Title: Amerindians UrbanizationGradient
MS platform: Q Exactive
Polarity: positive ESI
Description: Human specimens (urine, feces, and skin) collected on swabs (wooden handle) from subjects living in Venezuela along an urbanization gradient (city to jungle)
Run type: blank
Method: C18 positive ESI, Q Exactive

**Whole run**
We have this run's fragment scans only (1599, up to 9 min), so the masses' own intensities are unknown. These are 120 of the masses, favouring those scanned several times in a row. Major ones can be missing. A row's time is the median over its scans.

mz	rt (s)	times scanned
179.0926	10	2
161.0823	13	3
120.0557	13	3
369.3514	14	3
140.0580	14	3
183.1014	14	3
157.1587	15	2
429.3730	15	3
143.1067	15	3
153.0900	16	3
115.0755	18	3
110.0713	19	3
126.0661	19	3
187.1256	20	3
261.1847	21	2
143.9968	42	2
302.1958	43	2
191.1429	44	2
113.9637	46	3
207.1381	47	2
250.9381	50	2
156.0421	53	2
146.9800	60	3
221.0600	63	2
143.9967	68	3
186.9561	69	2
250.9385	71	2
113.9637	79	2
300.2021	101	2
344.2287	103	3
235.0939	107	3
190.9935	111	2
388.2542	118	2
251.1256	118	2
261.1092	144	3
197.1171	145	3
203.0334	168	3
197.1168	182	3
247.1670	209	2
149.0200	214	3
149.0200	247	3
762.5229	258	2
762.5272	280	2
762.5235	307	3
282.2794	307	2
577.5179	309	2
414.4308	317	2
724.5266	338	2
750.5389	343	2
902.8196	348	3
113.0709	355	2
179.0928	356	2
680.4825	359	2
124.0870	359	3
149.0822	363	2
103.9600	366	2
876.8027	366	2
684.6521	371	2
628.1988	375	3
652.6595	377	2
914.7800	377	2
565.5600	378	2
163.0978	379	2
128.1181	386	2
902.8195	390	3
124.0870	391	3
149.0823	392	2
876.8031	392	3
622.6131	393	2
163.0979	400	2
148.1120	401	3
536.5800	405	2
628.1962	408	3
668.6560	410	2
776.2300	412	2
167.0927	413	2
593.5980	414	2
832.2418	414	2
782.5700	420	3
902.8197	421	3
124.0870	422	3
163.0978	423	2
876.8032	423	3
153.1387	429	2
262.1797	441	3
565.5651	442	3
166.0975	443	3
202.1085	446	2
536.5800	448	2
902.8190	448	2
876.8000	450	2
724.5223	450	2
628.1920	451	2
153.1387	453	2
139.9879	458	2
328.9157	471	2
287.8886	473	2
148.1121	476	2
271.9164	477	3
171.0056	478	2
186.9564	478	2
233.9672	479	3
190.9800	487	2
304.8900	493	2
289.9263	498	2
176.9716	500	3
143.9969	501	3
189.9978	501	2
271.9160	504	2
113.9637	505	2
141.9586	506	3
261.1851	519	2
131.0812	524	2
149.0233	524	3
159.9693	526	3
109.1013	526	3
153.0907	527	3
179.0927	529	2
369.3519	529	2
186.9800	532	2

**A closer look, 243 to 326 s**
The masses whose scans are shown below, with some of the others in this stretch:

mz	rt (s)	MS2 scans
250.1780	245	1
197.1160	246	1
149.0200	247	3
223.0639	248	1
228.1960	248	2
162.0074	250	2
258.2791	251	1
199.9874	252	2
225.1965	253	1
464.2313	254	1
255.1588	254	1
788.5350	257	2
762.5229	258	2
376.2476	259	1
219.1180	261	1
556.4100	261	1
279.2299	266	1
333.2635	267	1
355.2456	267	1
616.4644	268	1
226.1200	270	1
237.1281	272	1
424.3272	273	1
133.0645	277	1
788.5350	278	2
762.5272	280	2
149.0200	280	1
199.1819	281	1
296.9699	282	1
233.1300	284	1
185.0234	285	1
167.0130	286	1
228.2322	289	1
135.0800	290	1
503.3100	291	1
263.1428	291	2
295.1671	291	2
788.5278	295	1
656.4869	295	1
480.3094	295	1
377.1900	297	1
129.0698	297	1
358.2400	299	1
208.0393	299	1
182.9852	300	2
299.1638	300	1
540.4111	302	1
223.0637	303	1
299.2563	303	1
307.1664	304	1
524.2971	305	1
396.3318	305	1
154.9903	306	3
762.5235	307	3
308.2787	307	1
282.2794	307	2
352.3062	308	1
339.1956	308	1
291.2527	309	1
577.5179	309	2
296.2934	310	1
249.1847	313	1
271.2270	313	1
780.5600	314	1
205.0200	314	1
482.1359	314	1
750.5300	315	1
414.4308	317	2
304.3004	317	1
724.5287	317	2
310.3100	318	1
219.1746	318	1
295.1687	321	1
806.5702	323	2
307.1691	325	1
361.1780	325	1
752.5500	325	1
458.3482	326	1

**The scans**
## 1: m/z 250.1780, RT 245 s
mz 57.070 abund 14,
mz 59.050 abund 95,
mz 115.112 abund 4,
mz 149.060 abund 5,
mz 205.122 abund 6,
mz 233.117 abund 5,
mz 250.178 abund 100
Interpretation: C13H25NNaO2+; most likely C13H25NO2 as [M+Na]+. No structure assigned. Another ion of the same compound would help confirm this. Confidence 0.80.
Peaks:
- 250.178 C13H25NNaO2+ (precursor)
- 115.112 C7H15O+
- 59.050 C3H7O+
- 57.070 C4H9+

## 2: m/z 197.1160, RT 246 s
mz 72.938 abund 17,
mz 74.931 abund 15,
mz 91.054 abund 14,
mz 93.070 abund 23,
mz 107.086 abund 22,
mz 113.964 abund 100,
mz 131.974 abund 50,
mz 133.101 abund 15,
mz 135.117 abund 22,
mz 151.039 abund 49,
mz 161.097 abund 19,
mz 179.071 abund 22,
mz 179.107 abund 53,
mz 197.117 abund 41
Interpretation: Best ion formula, uncertain: C11H17O3+. Some main peaks are unassigned, so the spectrum may be mixed.

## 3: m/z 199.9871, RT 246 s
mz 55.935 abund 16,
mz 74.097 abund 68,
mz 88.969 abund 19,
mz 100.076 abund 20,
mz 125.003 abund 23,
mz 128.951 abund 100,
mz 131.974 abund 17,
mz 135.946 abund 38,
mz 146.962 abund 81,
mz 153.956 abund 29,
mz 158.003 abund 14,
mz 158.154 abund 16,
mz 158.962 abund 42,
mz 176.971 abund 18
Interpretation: Likely inorganic or metal-containing ion. Confidence 0.80.

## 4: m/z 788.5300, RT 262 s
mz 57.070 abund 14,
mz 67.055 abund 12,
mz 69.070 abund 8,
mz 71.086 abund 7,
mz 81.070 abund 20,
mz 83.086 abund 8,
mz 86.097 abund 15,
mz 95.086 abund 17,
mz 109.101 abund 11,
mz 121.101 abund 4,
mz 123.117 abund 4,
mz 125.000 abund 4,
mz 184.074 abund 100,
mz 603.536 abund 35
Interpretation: Low-mass fragments fit 109.101 C8H13+, 95.086 C7H11+, 86.097 C5H12N+, 83.086 C6H11+, 81.070 C6H9+, 71.086 C5H11+, 69.070 C5H9+, 67.055 C5H7+, 57.070 C4H9+. No formula scored well. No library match.

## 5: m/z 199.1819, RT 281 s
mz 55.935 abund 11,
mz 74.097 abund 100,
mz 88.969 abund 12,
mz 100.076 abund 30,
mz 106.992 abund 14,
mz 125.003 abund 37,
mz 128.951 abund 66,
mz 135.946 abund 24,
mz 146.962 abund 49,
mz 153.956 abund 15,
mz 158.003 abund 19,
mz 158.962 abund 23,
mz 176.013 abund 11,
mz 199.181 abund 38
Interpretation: Best ion formula, uncertain: C11H23N2O+. This spectrum alone may not be enough to confirm it. Some main peaks are unassigned, so the spectrum may be mixed.

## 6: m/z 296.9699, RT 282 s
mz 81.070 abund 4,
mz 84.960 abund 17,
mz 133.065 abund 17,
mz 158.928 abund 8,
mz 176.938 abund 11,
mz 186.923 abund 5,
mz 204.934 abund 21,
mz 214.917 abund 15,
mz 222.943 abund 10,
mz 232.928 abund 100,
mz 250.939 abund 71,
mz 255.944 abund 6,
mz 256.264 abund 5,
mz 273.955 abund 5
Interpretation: Likely inorganic or metal-containing ion. Confidence 0.80.

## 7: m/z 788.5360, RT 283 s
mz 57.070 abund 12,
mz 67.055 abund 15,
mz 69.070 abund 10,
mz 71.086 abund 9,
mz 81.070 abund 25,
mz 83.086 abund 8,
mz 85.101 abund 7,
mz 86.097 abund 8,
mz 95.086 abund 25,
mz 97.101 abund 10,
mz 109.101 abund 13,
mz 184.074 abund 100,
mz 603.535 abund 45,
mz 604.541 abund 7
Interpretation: Low-mass fragments fit 109.101 C8H13+, 97.101 C7H13+, 95.086 C7H11+, 86.097 C5H12N+, 85.101 C6H13+, 83.086 C6H11+, 81.070 C6H9+, 71.086 C5H11+, 69.070 C5H9+, 67.055 C5H7+, 57.070 C4H9+. No formula scored well. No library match.

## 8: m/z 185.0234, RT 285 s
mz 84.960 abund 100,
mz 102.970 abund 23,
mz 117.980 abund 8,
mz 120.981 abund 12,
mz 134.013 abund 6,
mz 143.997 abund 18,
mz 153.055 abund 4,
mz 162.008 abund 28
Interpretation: Probably not a sample metabolite as such: calcium adduct ion, CaC5H9N2O3+. Confidence 0.93.

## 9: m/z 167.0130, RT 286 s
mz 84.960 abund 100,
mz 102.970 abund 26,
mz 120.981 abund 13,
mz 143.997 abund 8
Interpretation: Likely inorganic or metal-containing ion. Confidence 0.80.

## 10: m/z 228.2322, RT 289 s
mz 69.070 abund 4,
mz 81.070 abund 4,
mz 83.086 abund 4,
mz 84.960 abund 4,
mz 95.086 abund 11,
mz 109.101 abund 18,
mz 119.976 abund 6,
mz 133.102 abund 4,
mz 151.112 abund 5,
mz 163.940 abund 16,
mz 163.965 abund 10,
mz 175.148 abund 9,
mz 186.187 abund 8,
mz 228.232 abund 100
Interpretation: Best ion formula, uncertain: C14H30NO+.

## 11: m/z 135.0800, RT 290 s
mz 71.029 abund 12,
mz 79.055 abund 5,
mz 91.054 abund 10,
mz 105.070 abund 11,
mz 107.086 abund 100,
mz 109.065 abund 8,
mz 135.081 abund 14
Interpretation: C9H11O+; most likely C9H10O as [M+H]+. No structure assigned. Confidence 0.88.
Peaks:
- 135.081 C9H11O+ (precursor)
- 109.065 C7H9O+
- 107.086 C8H11+
- 105.070 C8H9+
- 91.054 C7H7+
- 79.055 C6H7+
Possible structures for C9H10O [M+H]+ (probability):
- 3,4-Dimethylbenzaldehyde, Cc1ccc(C=O)cc1C (0.15)
- 2,4-Dimethylbenzaldehyde, Cc1ccc(C=O)c(C)c1 (0.07)
- 3,5-Dimethylbenzaldehyde, Cc1cc(C)cc(C=O)c1 (0.04)
- something else (0.74)

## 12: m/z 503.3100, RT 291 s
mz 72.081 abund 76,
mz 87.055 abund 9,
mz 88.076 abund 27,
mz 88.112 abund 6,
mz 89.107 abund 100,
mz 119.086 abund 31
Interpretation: Low-mass fragments fit 119.086 C9H11+, 89.107 C4H13N2+, 88.112 C5H14N+, 88.076 C4H10NO+, 87.055 C3H7N2O+, 72.081 C4H10N+. No formula scored well. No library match.

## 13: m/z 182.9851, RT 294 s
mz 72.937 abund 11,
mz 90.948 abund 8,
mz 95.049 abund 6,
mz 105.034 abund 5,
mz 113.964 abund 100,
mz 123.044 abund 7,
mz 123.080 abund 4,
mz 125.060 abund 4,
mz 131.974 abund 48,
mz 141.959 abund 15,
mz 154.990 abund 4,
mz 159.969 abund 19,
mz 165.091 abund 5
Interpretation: Likely inorganic or metal-containing ion. Confidence 0.80.

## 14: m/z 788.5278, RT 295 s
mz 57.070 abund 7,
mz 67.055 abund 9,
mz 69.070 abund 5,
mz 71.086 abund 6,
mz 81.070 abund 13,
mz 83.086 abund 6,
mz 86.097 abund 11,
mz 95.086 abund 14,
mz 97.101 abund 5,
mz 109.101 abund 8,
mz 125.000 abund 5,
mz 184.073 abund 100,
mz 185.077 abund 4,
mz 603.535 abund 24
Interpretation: Low-mass fragments fit 109.101 C8H13+, 95.086 C7H11+, 86.097 C5H12N+, 83.086 C6H11+, 81.070 C6H9+, 71.086 C5H11+, 67.055 C5H7+, 57.070 C4H9+. No formula scored well. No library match.

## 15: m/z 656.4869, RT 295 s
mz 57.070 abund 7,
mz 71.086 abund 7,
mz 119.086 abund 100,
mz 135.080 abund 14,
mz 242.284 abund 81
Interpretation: Low-mass fragments fit 119.086 C9H11+, 71.086 C5H11+, 57.070 C4H9+. Candidate ion formulas, none certain: C40H66NO6+, score 0.28. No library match.

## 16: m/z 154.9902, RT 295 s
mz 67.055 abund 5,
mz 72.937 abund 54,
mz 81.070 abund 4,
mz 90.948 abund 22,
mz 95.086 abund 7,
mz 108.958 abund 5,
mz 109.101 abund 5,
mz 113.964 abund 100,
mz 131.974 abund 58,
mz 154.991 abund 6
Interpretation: Likely inorganic or metal-containing ion. Confidence 0.80.

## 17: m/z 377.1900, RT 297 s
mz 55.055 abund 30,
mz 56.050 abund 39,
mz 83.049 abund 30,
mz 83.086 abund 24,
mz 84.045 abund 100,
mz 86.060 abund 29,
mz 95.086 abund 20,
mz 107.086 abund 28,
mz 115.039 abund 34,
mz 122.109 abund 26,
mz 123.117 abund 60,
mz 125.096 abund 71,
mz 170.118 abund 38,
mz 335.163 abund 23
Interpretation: Low-mass fragments fit 170.118 C9H16NO2+, 123.117 C9H15+, 115.039 C5H7O3+, 107.086 C8H11+, 95.086 C7H11+, 86.060 C4H8NO+, 84.045 C4H6NO+, 83.086 C6H11+, 56.050 C3H6N+, 55.055 C4H7+. Commonly read as 84.045 (glutamate or glutamine fragment), though other structures fit. Candidate ion formulas, none certain: C20H29N2O3S+, score 0.13. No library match.

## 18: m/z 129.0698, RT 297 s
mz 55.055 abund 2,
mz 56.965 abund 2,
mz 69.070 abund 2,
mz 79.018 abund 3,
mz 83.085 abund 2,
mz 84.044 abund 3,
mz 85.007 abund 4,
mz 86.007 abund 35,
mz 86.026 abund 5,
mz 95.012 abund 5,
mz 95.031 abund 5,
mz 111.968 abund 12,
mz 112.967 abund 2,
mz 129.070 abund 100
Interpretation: Best ion formula, uncertain: C10H9+.

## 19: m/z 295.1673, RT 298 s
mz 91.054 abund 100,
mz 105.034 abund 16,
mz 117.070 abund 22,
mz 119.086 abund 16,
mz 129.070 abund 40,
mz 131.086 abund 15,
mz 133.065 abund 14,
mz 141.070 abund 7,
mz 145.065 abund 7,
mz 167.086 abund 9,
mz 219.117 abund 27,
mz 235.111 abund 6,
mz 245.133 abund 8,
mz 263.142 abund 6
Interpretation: Best ion formula, uncertain: C20H23O2+. Confidence 0.74.
Peaks:
- 263.142 C19H19O+
- 245.133 C19H17+
- 235.111 C17H15O+
- 219.117 C17H15+
- 167.086 C13H11+
- 145.065 C10H9O+
- 141.070 C11H9+
- 133.065 C9H9O+
- 131.086 C10H11+
- 129.070 C10H9+
- 119.086 C9H11+
- 117.070 C9H9+
- 105.034 C7H5O+
- 91.054 C7H7+
Possible structures for C20H22O2 [M+H]+ (probability):
- uab-30, CC(=CC=CC(C)=CC(=O)O)C=C1CCCc2ccccc21 (0.10)
- something else (0.90)

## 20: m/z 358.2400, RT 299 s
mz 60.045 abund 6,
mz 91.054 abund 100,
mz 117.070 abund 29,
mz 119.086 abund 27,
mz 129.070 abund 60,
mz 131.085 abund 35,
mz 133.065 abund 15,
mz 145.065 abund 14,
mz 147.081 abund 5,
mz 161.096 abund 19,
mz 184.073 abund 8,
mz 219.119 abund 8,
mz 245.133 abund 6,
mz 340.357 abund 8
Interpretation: C22H32NO3+; most likely C22H28O3 as [M+NH4]+. No structure assigned. Confidence 0.85.
Peaks:
- 245.133 C19H17+
- 161.096 C11H13O+
- 147.081 C10H11O+
- 145.065 C10H9O+
- 133.065 C9H9O+
- 131.085 C10H11+
- 129.070 C10H9+
- 119.086 C9H11+
- 117.070 C9H9+
- 91.054 C7H7+

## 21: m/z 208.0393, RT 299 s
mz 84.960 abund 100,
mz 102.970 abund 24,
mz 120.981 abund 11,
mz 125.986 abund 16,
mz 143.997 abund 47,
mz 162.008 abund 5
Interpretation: Probably not a sample metabolite as such: calcium adduct ion, CaC7H10N3O2+. Confidence 0.80.

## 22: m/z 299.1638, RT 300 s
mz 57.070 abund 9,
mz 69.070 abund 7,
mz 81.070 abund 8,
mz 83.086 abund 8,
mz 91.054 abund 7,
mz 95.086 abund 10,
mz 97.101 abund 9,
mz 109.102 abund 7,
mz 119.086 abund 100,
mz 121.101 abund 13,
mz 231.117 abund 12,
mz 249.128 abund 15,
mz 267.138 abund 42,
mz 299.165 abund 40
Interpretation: Best ion formula, uncertain: C17H24NaO3+. Another ion of the same compound would help confirm this. Confidence 0.67.
Peaks:
- 299.165 C17H24NaO3+ (precursor)
- 121.101 C9H13+
- 119.086 C9H11+
- 109.102 C8H13+
- 97.101 C7H13+
- 95.086 C7H11+
- 91.054 C7H7+
- 83.086 C6H11+
- 81.070 C6H9+
- 69.070 C5H9+
- 57.070 C4H9+

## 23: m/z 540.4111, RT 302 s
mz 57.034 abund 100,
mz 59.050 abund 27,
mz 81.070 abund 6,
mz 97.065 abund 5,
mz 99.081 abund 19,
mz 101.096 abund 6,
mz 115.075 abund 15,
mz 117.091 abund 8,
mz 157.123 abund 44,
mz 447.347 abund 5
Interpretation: C27H58NO9+; most likely C27H54O9 as [M+NH4]+. No structure assigned. Confidence 0.89.
Peaks:
- 157.123 C9H17O2+
- 117.091 C6H13O2+
- 115.075 C6H11O2+
- 101.096 C6H13O+
- 99.081 C6H11O+
- 97.065 C6H9O+
- 81.070 C6H9+
- 59.050 C3H7O+
- 57.034 C3H5O+
Possible structures for C27H54O9 [M+NH4]+ (probability):
- C=CCOCC(C)OCC(C)OCC(C)OCC(C)OCC(C)OCC(C)OCC(C)OCC(C)O (in silico) (0.19)
- C=CCOC(C)COC(C)COC(C)COC(C)COC(C)COC(C)COC(C)COC(C)CO (in silico) (0.03)
- something else (0.78)

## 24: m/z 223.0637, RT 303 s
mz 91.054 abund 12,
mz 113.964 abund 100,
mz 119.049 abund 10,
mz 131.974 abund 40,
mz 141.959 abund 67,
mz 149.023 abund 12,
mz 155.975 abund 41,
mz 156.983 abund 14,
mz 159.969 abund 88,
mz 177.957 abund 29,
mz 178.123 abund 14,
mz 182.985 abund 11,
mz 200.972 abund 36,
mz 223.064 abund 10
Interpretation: Likely inorganic or metal-containing ion. A better scan would help confirm this. Confidence 0.78.

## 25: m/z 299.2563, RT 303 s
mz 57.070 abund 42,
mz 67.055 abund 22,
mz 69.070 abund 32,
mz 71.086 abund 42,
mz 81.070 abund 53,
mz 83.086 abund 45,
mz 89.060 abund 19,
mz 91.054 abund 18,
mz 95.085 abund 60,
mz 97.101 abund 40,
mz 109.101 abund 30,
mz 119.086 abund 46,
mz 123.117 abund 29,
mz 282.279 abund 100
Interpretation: Best ion formula, uncertain: C18H35O3+. A better scan would help confirm this. Confidence 0.79.
Peaks:
- 123.117 C9H15+
- 119.086 C9H11+
- 109.101 C8H13+
- 97.101 C7H13+
- 95.085 C7H11+
- 91.054 C7H7+
- 83.086 C6H11+
- 81.070 C6H9+
- 71.086 C5H11+
- 69.070 C5H9+
- 67.055 C5H7+
- 57.070 C4H9+

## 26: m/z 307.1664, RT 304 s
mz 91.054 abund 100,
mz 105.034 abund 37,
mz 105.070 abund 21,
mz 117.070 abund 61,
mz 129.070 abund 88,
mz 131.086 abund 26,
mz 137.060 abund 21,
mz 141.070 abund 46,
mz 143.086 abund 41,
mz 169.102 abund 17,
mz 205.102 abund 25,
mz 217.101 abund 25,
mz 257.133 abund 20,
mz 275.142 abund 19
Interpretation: Best ion formula, uncertain: C19H24NaO2+. Another ion of the same compound would help confirm this. Confidence 0.64.
Peaks:
- 275.142 C18H20NaO+
- 205.102 C16H13+
- 169.102 C13H13+
- 143.086 C11H11+
- 141.070 C11H9+
- 137.060 C8H9O2+
- 131.086 C10H11+
- 129.070 C10H9+
- 117.070 C9H9+
- 105.070 C8H9+
- 105.034 C7H5O+
- 91.054 C7H7+

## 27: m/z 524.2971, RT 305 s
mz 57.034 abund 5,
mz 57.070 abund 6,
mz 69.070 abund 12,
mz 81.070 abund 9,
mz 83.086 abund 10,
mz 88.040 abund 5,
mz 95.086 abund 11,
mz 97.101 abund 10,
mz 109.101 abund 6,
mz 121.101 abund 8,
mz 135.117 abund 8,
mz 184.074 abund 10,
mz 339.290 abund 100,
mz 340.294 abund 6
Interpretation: C24H47NO9P+; most likely C24H46NO9P as [M+H]+. No structure assigned. Confidence 0.89. Class: Glycerophospholipids.
Peaks:
- 339.290 C21H39O3+
- 184.074 C5H15NO4P+
- 135.117 C10H15+
- 121.101 C9H13+
- 109.101 C8H13+
- 97.101 C7H13+
- 95.086 C7H11+
- 88.040 C3H6NO2+
- 83.086 C6H11+
- 81.070 C6H9+
- 69.070 C5H9+
- 57.070 C4H9+
- 57.034 C3H5O+

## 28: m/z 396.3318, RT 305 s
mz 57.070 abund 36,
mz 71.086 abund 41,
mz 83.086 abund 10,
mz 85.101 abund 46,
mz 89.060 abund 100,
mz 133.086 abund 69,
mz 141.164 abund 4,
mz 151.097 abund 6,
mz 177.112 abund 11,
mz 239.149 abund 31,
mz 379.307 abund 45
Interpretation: [M+NH4]+ of C20H42O6; a weak lead is 2-[2-[2-[2-(2-decoxyethoxy)ethoxy]ethoxy]ethoxy]ethanol, CCCCCCCCCCOCCOCCOCCOCCOCCO or something close to it. Confidence 0.53. Class: Organooxygen compounds.
Peaks:
- 379.307 C20H43O6+
- 239.149 C10H23O6+
- 177.112 C8H17O4+
- 151.097 C6H15O4+
- 141.164 C10H21+
- 133.086 C6H13O3+
- 89.060 C4H9O2+
- 85.101 C6H13+
- 83.086 C6H11+
- 71.086 C5H11+
- 57.070 C4H9+

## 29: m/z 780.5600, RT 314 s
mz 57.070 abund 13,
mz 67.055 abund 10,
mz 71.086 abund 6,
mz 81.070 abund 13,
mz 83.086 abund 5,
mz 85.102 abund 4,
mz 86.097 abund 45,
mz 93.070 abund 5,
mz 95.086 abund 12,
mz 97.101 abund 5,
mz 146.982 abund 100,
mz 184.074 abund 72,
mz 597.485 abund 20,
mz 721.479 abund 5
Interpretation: Low-mass fragments fit 95.086 C7H11+, 86.097 C5H12N+, 83.086 C6H11+, 81.070 C6H9+, 71.086 C5H11+, 67.055 C5H7+, 57.070 C4H9+. No formula scored well. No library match.

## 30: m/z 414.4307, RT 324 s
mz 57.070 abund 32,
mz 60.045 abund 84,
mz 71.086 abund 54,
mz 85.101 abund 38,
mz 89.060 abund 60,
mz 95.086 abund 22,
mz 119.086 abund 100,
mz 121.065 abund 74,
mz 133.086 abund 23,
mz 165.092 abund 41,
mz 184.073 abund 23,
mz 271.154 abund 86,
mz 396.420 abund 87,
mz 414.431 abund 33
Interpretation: Best ion formula, uncertain: C26H56NO2+. Confidence 0.63.
Peaks:
- 414.431 C26H56NO2+ (precursor)
- 396.420 C26H54NO+
- 95.086 C7H11+
- 85.101 C6H13+
- 71.086 C5H11+
- 60.045 C2H6NO+
- 57.070 C4H9+

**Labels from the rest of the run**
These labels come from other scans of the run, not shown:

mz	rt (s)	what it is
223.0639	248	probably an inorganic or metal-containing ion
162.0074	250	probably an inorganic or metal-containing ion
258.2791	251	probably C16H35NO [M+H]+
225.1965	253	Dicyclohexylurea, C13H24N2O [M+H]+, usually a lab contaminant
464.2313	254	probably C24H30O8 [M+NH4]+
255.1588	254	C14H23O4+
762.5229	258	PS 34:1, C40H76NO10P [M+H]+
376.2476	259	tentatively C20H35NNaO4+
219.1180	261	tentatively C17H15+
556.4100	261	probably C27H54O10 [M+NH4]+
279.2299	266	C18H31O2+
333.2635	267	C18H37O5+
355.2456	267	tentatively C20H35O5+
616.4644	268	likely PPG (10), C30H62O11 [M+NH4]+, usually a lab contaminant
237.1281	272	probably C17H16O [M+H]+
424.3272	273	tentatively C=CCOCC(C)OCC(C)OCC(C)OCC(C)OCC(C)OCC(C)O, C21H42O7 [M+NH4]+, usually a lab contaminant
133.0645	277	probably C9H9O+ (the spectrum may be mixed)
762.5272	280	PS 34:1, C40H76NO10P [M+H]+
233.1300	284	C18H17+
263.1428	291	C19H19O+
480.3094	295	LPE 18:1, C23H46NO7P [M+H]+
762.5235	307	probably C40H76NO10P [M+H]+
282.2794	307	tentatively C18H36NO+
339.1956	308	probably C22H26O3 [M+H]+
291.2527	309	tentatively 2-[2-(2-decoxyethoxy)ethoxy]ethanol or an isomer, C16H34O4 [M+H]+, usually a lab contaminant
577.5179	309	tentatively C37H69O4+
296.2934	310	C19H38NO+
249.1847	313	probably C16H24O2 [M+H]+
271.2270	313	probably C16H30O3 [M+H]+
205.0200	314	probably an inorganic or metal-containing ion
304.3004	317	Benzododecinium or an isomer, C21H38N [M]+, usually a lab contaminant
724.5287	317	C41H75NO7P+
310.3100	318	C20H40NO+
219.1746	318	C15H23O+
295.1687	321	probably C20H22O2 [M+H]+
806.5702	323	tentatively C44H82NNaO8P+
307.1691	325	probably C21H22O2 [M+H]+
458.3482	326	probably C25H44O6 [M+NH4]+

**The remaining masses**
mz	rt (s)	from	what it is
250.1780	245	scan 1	probably C13H25NO2 [M+Na]+
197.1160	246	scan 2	tentatively C11H17O3+ (the spectrum may be mixed)
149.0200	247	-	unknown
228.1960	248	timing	probably [M+H]+ of the molecule that gives 250.1780 (C13H25NO2)
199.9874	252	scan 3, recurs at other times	probably an inorganic or metal-containing ion (perhaps background, or a peak's tail)
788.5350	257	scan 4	unknown
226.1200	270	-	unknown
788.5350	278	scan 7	unknown
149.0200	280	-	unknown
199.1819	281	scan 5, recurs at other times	tentatively C11H23N2O+ (the spectrum may be mixed) (perhaps background, or a peak's tail)
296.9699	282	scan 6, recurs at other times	probably an inorganic or metal-containing ion (perhaps background, or a peak's tail)
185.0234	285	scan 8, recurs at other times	probably a calcium adduct ion (perhaps background, or a peak's tail)
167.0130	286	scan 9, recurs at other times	probably an inorganic or metal-containing ion (perhaps background, or a peak's tail)
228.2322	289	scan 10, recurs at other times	tentatively C14H30NO+ (perhaps background, or a peak's tail)
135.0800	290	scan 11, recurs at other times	probably C9H10O [M+H]+ (perhaps background, or a peak's tail)
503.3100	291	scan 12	unknown
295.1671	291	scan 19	tentatively C20H23O2+
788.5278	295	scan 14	unknown
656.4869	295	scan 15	unknown
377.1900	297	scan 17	unknown
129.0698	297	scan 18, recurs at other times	tentatively C10H9+ (perhaps background, or a peak's tail)
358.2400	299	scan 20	probably C22H28O3 [M+NH4]+
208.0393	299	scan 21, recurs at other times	probably a calcium adduct ion (perhaps background, or a peak's tail)
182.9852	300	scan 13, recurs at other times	probably an inorganic or metal-containing ion (perhaps background, or a peak's tail)
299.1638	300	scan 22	tentatively C17H24NaO3+
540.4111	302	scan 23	probably C27H54O9 [M+NH4]+
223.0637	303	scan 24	probably an inorganic or metal-containing ion
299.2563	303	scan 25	tentatively C18H35O3+
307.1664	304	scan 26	tentatively C19H24NaO2+
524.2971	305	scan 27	probably C24H46NO9P [M+H]+
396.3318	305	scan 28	tentatively 2-[2-[2-[2-(2-decoxyethoxy)ethoxy]ethoxy]ethoxy]ethanol or an isomer, C20H42O6 [M+NH4]+, usually a lab contaminant
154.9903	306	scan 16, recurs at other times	probably an inorganic or metal-containing ion (perhaps background, or a peak's tail)
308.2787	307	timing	probably [M+NH4]+ of the molecule that gives 291.2527 (tentatively 2-[2-(2-decoxyethoxy)ethoxy]ethanol or an isomer), usually a lab contaminant
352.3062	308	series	likely a PEG-type polymer or detergent, one of a series 44.026 Da apart in neutral mass
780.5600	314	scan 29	unknown
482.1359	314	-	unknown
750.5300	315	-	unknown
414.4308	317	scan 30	tentatively C26H56NO2+
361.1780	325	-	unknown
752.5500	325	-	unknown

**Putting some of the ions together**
- At 245 s, 2 masses probably come from one molecule, C13H25NO2: 250.1780 [M+Na]+ and 228.1960 [M+H]+.
- At 309 s, 2 masses probably come from one molecule, tentatively 2-[2-(2-decoxyethoxy)ethoxy]ethanol or an isomer (C16H34O4), usually a lab contaminant: 291.2527 [M+H]+ and 308.2787 [M+NH4]+.